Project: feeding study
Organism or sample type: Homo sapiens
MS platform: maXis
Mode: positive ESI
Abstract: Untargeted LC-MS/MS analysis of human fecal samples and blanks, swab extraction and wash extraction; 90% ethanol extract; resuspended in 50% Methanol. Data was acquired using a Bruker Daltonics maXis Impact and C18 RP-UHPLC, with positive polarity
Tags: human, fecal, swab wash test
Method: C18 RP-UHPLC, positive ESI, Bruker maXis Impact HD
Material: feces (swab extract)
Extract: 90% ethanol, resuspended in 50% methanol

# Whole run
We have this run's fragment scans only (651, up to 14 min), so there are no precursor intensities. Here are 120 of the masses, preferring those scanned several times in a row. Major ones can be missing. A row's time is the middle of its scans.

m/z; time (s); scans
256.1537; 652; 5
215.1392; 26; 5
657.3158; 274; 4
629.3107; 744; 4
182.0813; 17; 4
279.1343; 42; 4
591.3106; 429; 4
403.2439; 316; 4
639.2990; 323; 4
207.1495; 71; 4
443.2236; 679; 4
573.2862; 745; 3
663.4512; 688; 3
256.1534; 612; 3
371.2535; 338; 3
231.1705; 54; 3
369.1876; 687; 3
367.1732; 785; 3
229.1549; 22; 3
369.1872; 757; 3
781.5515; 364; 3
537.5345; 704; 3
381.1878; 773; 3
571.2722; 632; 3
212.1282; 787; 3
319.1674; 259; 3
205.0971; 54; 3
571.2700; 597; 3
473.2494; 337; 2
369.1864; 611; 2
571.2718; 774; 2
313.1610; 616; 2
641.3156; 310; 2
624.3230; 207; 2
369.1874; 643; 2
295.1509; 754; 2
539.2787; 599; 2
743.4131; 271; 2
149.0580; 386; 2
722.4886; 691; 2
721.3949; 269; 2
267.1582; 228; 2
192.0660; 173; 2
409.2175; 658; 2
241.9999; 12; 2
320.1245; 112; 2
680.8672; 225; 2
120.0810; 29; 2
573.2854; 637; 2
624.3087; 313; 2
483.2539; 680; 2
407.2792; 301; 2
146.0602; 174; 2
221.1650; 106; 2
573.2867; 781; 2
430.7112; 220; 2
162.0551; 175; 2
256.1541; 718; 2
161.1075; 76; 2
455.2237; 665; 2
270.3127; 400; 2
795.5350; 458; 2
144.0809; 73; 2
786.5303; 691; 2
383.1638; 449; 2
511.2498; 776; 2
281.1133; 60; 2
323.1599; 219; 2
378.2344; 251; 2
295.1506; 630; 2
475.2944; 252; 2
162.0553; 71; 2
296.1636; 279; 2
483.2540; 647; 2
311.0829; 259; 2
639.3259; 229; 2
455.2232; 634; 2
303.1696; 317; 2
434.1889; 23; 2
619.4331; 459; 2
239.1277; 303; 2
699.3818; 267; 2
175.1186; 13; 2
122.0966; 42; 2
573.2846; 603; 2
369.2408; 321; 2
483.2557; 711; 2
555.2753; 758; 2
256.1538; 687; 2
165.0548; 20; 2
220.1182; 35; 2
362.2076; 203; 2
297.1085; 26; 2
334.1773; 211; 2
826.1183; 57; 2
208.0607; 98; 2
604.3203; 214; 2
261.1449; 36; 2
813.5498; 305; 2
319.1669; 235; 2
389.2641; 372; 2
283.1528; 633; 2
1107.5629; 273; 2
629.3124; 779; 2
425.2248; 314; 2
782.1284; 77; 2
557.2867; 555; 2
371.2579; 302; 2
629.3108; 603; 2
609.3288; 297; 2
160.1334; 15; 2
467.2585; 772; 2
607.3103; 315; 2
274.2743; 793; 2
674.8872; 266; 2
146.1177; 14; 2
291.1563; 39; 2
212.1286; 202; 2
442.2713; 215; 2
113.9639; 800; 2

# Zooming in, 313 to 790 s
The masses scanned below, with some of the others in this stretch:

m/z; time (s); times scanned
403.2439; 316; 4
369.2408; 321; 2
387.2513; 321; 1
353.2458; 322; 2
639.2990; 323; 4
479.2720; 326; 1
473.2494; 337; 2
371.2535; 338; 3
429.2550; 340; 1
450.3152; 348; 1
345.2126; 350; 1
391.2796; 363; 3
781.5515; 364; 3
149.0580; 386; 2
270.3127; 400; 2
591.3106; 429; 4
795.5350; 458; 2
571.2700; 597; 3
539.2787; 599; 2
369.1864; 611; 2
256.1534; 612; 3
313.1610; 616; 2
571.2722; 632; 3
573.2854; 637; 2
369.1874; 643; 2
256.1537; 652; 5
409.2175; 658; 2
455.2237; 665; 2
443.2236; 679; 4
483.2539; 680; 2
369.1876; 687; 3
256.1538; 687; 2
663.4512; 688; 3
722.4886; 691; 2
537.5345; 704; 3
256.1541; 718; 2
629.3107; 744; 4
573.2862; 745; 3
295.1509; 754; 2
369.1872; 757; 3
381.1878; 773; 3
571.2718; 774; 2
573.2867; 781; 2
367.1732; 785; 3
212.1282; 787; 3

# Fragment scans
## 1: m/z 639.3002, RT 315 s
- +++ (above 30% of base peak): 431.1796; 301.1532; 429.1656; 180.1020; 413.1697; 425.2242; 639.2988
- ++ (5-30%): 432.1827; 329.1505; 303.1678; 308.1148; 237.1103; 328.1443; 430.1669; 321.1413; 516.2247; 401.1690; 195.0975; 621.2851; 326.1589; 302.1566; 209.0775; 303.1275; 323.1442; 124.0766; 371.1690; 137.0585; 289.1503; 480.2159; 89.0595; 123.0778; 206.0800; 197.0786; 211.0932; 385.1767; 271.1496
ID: Best ion formula, uncertain: C33H43N4O9+.
Peaks:
124.0766 C7H10NO+
180.1020 C10H14NO2+
195.0975 C6H15N2O5+
209.0775 C6H13N2O6+
211.0932 C6H15N2O6+
237.1103 C11H15N3O3+•
289.1503 C11H21N4O5+
301.1532 C14H23NO6+•
308.1148 C18H16N2O3+•
321.1413 C11H21N4O7+
328.1443 C21H18N3O+
329.1505 C18H21N2O4+
385.1767 C21H25N2O5+
413.1697 C22H25N2O6+
429.1656 C22H25N2O7+
480.2159 C31H30NO4+
516.2247 C27H34NO9+
639.2988 C33H43N4O9+ precursor

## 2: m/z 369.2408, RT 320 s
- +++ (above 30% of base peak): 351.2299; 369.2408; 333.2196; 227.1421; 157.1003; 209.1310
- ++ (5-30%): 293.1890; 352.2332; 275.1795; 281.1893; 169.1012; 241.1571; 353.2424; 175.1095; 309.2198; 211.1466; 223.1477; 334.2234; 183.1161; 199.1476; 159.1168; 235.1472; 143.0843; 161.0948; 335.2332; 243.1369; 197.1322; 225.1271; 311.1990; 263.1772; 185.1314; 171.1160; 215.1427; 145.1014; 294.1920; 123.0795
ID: Losses from the precursor: H2O to 351.2299, 2 H2O to 333.2196, C2H4O2 to 309.2198. By mass alone: 169.1012 C13H13+, 159.1168 C12H15+, 145.1014 C11H13+. Ranked ion formulas (unconfirmed): C22H34NaO3+ 0.43. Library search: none.

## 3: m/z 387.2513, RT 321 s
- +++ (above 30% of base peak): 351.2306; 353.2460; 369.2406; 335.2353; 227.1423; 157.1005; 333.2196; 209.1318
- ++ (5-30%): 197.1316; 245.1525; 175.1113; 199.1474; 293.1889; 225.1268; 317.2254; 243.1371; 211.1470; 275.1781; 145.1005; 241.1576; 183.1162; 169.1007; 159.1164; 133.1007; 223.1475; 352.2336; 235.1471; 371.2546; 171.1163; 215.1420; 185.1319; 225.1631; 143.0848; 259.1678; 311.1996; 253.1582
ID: Composition C24H35O4+; not identified further. This scan alone may not settle the call.
Peaks:
133.1007 C10H13+
143.0848 C11H11+
145.1005 C11H13+
157.1005 C12H13+
159.1164 C12H15+
169.1007 C13H13+
171.1163 C13H15+
175.1113 C12H15O+
183.1162 C14H15+
185.1319 C14H17+
199.1474 C15H19+
209.1318 C16H17+
223.1475 C17H19+
225.1268 C16H17O+
225.1631 C17H21+
227.1423 C16H19O+
243.1371 C16H19O2+
253.1582 C18H21O+
293.1889 C21H25O+
311.1996 C21H27O2+
351.2306 C24H31O2+

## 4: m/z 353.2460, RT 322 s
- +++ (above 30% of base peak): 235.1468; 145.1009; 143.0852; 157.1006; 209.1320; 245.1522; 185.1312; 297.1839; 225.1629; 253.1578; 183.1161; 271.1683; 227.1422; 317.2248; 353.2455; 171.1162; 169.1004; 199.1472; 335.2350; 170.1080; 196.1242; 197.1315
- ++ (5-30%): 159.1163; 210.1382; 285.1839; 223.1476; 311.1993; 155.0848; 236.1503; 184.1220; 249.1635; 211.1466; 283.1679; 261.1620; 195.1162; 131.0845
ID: Composition C24H33O2+; not identified further. Likely class: Steroids and steroid derivatives.
Peaks:
143.0852 C11H11+
145.1009 C11H13+
155.0848 C12H11+
157.1006 C12H13+
159.1163 C12H15+
169.1004 C13H13+
171.1162 C13H15+
183.1161 C14H15+
195.1162 C15H15+
196.1242 C15H16+•
209.1320 C16H17+
223.1476 C17H19+
225.1629 C17H21+
227.1422 C16H19O+
249.1635 C19H21+
253.1578 C18H21O+
271.1683 C18H23O2+
285.1839 C19H25O2+
297.1839 C20H25O2+
311.1993 C21H27O2+
353.2455 C24H33O2+ precursor

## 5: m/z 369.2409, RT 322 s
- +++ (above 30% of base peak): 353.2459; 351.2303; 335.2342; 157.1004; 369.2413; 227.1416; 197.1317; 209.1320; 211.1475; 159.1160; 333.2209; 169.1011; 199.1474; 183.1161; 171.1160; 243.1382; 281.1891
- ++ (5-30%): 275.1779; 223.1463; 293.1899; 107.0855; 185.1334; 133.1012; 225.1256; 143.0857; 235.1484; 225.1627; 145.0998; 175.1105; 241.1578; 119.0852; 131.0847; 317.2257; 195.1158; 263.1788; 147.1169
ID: Composition C24H33O3+; not identified further. May be an in-source fragment.
Peaks:
107.0855 C8H11+
119.0852 C9H11+
131.0847 C10H11+
133.1012 C10H13+
143.0857 C11H11+
147.1169 C11H15+
157.1004 C12H13+
159.1160 C12H15+
169.1011 C13H13+
171.1160 C13H15+
183.1161 C14H15+
185.1334 C14H17+
197.1317 C15H17+
199.1474 C15H19+
209.1320 C16H17+
211.1475 C16H19+
235.1484 C18H19+
241.1578 C17H21O+
243.1382 C16H19O2+
263.1788 C20H23+
281.1891 C20H25O+
293.1899 C21H25O+
333.2209 C24H29O+
369.2413 C24H33O3+ precursor

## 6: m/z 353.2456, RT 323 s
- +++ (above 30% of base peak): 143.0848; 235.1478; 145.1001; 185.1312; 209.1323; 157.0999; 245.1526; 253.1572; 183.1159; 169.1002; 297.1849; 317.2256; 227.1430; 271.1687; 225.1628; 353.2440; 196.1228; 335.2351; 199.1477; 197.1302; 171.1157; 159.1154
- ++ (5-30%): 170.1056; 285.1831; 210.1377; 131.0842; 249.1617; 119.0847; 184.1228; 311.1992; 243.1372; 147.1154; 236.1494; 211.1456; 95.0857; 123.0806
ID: Losses from the precursor: H2O to 335.2351, 2 H2O to 317.2256, C3H6 to 311.1992, C5H8 to 285.1831. By mass alone: 95.0857 C7H11+. No formula scored well. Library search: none.

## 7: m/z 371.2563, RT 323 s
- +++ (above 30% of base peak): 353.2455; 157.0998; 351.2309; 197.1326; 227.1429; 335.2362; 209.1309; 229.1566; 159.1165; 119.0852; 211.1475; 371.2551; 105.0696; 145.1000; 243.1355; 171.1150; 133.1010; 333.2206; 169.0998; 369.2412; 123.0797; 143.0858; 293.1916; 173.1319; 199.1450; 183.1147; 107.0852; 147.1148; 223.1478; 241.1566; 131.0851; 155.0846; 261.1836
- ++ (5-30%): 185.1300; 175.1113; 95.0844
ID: Losses from the precursor: H2O to 353.2455, 2 H2O to 335.2362. By mass alone: 173.1319 C13H17+, 159.1165 C12H15+, 143.0858 C11H11+, 133.1010 C10H13+, 131.0851 C10H11+, 119.0852 C9H11+, 107.0852 C8H11+, 105.0696 C8H9+. Ranked ion formulas (unconfirmed): C22H36NaO3+ 0.26. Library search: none.

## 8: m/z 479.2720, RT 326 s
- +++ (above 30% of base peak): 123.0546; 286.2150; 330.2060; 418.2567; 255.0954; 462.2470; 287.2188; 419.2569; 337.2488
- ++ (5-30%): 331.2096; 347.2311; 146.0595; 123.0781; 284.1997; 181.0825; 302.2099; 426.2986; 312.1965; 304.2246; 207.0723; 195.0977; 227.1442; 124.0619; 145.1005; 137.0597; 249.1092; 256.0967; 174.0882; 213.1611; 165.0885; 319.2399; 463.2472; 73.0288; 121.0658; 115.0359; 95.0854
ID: Losses from the precursor: NH3 to 462.2470, C5H8O4 to 347.2311. By mass alone: 145.1005 C11H13+, 95.0854 C7H11+, 73.0288 C3H5O2+. No formula scored well. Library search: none.

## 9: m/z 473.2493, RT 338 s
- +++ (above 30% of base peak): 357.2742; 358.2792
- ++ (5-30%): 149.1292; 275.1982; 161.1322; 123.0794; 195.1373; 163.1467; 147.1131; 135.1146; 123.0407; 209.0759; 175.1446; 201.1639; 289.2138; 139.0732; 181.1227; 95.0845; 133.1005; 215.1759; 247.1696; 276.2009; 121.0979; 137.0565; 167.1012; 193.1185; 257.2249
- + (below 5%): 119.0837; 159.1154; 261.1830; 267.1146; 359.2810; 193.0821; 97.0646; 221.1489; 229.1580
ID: By mass alone: 161.1322 C12H17+, 147.1131 C6H15N2O2+, 133.1005 C10H13+. No formula scored well. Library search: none.

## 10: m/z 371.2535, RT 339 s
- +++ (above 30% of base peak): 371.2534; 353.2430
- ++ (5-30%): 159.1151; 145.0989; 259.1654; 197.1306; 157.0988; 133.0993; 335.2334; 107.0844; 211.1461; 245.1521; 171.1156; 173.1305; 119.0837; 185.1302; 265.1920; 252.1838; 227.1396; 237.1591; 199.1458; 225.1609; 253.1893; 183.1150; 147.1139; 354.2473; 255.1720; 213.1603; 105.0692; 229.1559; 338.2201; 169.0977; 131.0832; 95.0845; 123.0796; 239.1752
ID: Losses from the precursor: H2O to 353.2430, 2 H2O to 335.2334. By mass alone: 105.0692 C8H9+. No formula scored well. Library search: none.

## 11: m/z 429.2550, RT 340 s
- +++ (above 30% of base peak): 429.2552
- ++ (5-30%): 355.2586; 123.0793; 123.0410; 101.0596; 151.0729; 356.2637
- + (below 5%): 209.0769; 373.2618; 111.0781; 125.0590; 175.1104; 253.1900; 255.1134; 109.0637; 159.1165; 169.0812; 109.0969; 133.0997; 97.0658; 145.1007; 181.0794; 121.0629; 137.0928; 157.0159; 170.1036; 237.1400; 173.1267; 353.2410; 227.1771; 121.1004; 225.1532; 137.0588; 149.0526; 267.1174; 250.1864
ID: By mass alone: 170.1036 C6H12N5O+, 159.1165 C12H15+, 145.1007 C11H13+. No formula scored well. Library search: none.

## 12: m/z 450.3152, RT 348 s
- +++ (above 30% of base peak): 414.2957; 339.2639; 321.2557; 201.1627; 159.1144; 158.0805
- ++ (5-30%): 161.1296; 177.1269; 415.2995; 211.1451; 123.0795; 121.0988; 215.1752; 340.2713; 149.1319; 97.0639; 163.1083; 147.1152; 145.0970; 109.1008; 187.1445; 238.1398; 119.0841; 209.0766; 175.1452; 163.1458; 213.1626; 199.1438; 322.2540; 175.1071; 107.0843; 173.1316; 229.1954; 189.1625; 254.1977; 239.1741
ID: Losses from the precursor: 2 H2O to 414.2957. By mass alone: 149.1319 C11H17+, 145.0970 C6H13N2O2+, 109.1008 C8H13+. No formula scored well. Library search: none.

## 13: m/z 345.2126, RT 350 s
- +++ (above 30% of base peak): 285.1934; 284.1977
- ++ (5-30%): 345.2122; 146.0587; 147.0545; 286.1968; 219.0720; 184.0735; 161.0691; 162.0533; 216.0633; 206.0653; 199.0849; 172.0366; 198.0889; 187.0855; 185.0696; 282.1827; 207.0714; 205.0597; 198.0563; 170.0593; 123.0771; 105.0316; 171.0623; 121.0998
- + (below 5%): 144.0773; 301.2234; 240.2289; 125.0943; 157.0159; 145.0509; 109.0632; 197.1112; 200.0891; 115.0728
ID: Ranked ion formulas (unconfirmed): C15H29N4O5+ 0.08. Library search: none.

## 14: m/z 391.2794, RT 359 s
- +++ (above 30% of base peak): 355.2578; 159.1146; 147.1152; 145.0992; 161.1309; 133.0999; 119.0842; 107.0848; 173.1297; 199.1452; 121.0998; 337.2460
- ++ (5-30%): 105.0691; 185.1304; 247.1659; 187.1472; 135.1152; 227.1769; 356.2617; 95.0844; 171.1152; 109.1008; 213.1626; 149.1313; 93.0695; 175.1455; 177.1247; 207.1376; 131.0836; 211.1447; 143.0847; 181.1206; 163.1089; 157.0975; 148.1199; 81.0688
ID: Losses from the precursor: 2 H2O to 355.2578. By mass alone: 157.0975 C7H13N2O2+, 109.1008 C8H13+, 107.0848 C8H11+, 105.0691 C8H9+, 93.0695 C7H9+. No formula scored well. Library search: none.

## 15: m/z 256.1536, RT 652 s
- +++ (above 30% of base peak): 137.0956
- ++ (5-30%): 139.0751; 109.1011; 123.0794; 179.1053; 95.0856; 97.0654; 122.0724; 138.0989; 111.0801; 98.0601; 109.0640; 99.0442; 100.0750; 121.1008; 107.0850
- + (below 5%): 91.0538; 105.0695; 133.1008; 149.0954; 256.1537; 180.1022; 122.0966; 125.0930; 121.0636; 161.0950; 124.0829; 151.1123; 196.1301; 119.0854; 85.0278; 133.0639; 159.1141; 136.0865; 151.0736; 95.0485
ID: Composition C13H22NO4+; not identified further.
Peaks:
91.0538 C7H7+
95.0856 C7H11+
97.0654 C6H9O+
98.0601 C5H8NO+
99.0442 C5H7O2+
100.0750 C5H10NO+
105.0695 C8H9+
107.0850 C8H11+
109.0640 C7H9O+
109.1011 C8H13+
111.0801 C7H11O+
121.1008 C9H13+
122.0724 C8H10O+•
137.0956 C9H13O+
139.0751 C8H11O2+
256.1537 C13H22NO4+ precursor

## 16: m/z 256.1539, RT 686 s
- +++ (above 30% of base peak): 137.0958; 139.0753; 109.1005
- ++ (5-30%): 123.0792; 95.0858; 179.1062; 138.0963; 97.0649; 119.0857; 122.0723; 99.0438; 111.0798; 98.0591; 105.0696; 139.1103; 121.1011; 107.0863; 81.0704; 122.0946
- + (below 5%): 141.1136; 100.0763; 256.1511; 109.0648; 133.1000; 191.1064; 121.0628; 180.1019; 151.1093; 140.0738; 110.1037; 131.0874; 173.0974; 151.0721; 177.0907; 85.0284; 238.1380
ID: Composition C13H22NO4+; not identified further.
Peaks:
81.0704 C6H9+
95.0858 C7H11+
97.0649 C6H9O+
99.0438 C5H7O2+
100.0763 C5H10NO+
105.0696 C8H9+
107.0863 C8H11+
109.0648 C7H9O+
109.1005 C8H13+
111.0798 C7H11O+
119.0857 C9H11+
121.1011 C9H13+
122.0723 C8H10O+•
137.0958 C9H13O+
139.0753 C8H11O2+
179.1062 C11H15O2+
191.1064 C12H15O2+

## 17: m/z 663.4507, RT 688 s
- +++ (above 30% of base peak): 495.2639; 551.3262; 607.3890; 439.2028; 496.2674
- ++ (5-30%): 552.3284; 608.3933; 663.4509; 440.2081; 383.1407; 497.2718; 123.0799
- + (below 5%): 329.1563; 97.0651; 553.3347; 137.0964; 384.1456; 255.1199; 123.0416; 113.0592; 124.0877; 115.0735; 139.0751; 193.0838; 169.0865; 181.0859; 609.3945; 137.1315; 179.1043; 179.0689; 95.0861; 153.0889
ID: [M+H]+ of Tris(2,4-di-tert-butylphenyl)phosphate (C42H63O4P); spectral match. CC(C)(C)c1ccc(OP(=O)(Oc2ccc(C(C)(C)C)cc2C(C)(C)C)Oc2ccc(C(C)(C)C)cc2C(C)(C)C)c(C(C)(C)C)c1 No standard was run, so an isomer is possible. Class: Organic acids and derivatives / Organic phosphoric acids and derivatives.
Peaks:
383.1407 C22H24O4P+
439.2028 C26H32O4P+
495.2639 C30H40O4P+
551.3262 C34H48O4P+
607.3890 C38H56O4P+
663.4509 C42H64O4P+ precursor

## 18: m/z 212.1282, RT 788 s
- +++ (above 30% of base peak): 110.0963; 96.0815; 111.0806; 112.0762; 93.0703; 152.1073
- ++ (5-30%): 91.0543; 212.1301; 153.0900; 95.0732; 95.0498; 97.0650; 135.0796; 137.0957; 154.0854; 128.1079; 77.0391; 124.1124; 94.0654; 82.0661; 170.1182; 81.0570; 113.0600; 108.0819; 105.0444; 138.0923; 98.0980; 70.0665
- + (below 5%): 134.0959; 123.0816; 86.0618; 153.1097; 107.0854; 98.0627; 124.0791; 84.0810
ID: Composition C11H18NO3+; not identified further.
Peaks:
77.0391 C6H5+
82.0661 C5H8N+
91.0543 C7H7+
93.0703 C7H9+
94.0654 C6H8N+
95.0498 C6H7O+
96.0815 C6H10N+
97.0650 C6H9O+
107.0854 C8H11+
110.0963 C7H12N+
111.0806 C7H11O+
112.0762 C6H10NO+
113.0600 C6H9O2+
124.1124 C8H14N+
128.1079 C7H14NO+
134.0959 C9H12N+
135.0796 C9H11O+
137.0957 C9H13O+
138.0923 C8H12NO+
152.1073 C9H14NO+
170.1182 C9H16NO2+
212.1301 C11H18NO3+ precursor

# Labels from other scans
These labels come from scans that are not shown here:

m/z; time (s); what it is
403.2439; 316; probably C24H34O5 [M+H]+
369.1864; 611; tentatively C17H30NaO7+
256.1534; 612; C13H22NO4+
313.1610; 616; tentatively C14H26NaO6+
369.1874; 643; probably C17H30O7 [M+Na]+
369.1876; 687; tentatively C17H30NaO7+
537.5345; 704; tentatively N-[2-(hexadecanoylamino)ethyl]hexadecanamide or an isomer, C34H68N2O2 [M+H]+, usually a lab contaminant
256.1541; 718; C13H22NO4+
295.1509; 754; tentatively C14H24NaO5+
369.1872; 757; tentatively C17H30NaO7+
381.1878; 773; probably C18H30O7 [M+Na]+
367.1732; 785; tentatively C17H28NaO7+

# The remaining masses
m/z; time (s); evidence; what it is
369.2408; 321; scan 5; probably C24H33O3+
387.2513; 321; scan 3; probably C24H35O4+
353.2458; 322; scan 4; C24H33O2+
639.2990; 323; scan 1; tentatively C33H43N4O9+
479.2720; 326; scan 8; unassigned
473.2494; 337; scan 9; unassigned
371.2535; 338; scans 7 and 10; unassigned
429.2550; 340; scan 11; unassigned
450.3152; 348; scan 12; unassigned
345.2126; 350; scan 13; unassigned
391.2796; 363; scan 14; unassigned
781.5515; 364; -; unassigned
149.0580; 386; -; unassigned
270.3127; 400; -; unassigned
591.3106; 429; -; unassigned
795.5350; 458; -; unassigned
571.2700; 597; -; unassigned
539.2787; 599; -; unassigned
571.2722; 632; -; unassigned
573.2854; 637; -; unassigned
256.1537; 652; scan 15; C13H22NO4+
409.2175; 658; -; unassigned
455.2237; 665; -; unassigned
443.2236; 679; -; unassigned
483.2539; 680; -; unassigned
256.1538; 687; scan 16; C13H22NO4+
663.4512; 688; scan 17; putatively Tris(2,4-di-tert-butylphenyl)phosphate, C42H63O4P [M+H]+, usually a lab contaminant
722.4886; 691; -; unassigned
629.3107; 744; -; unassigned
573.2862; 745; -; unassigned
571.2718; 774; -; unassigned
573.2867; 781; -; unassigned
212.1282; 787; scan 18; C11H18NO3+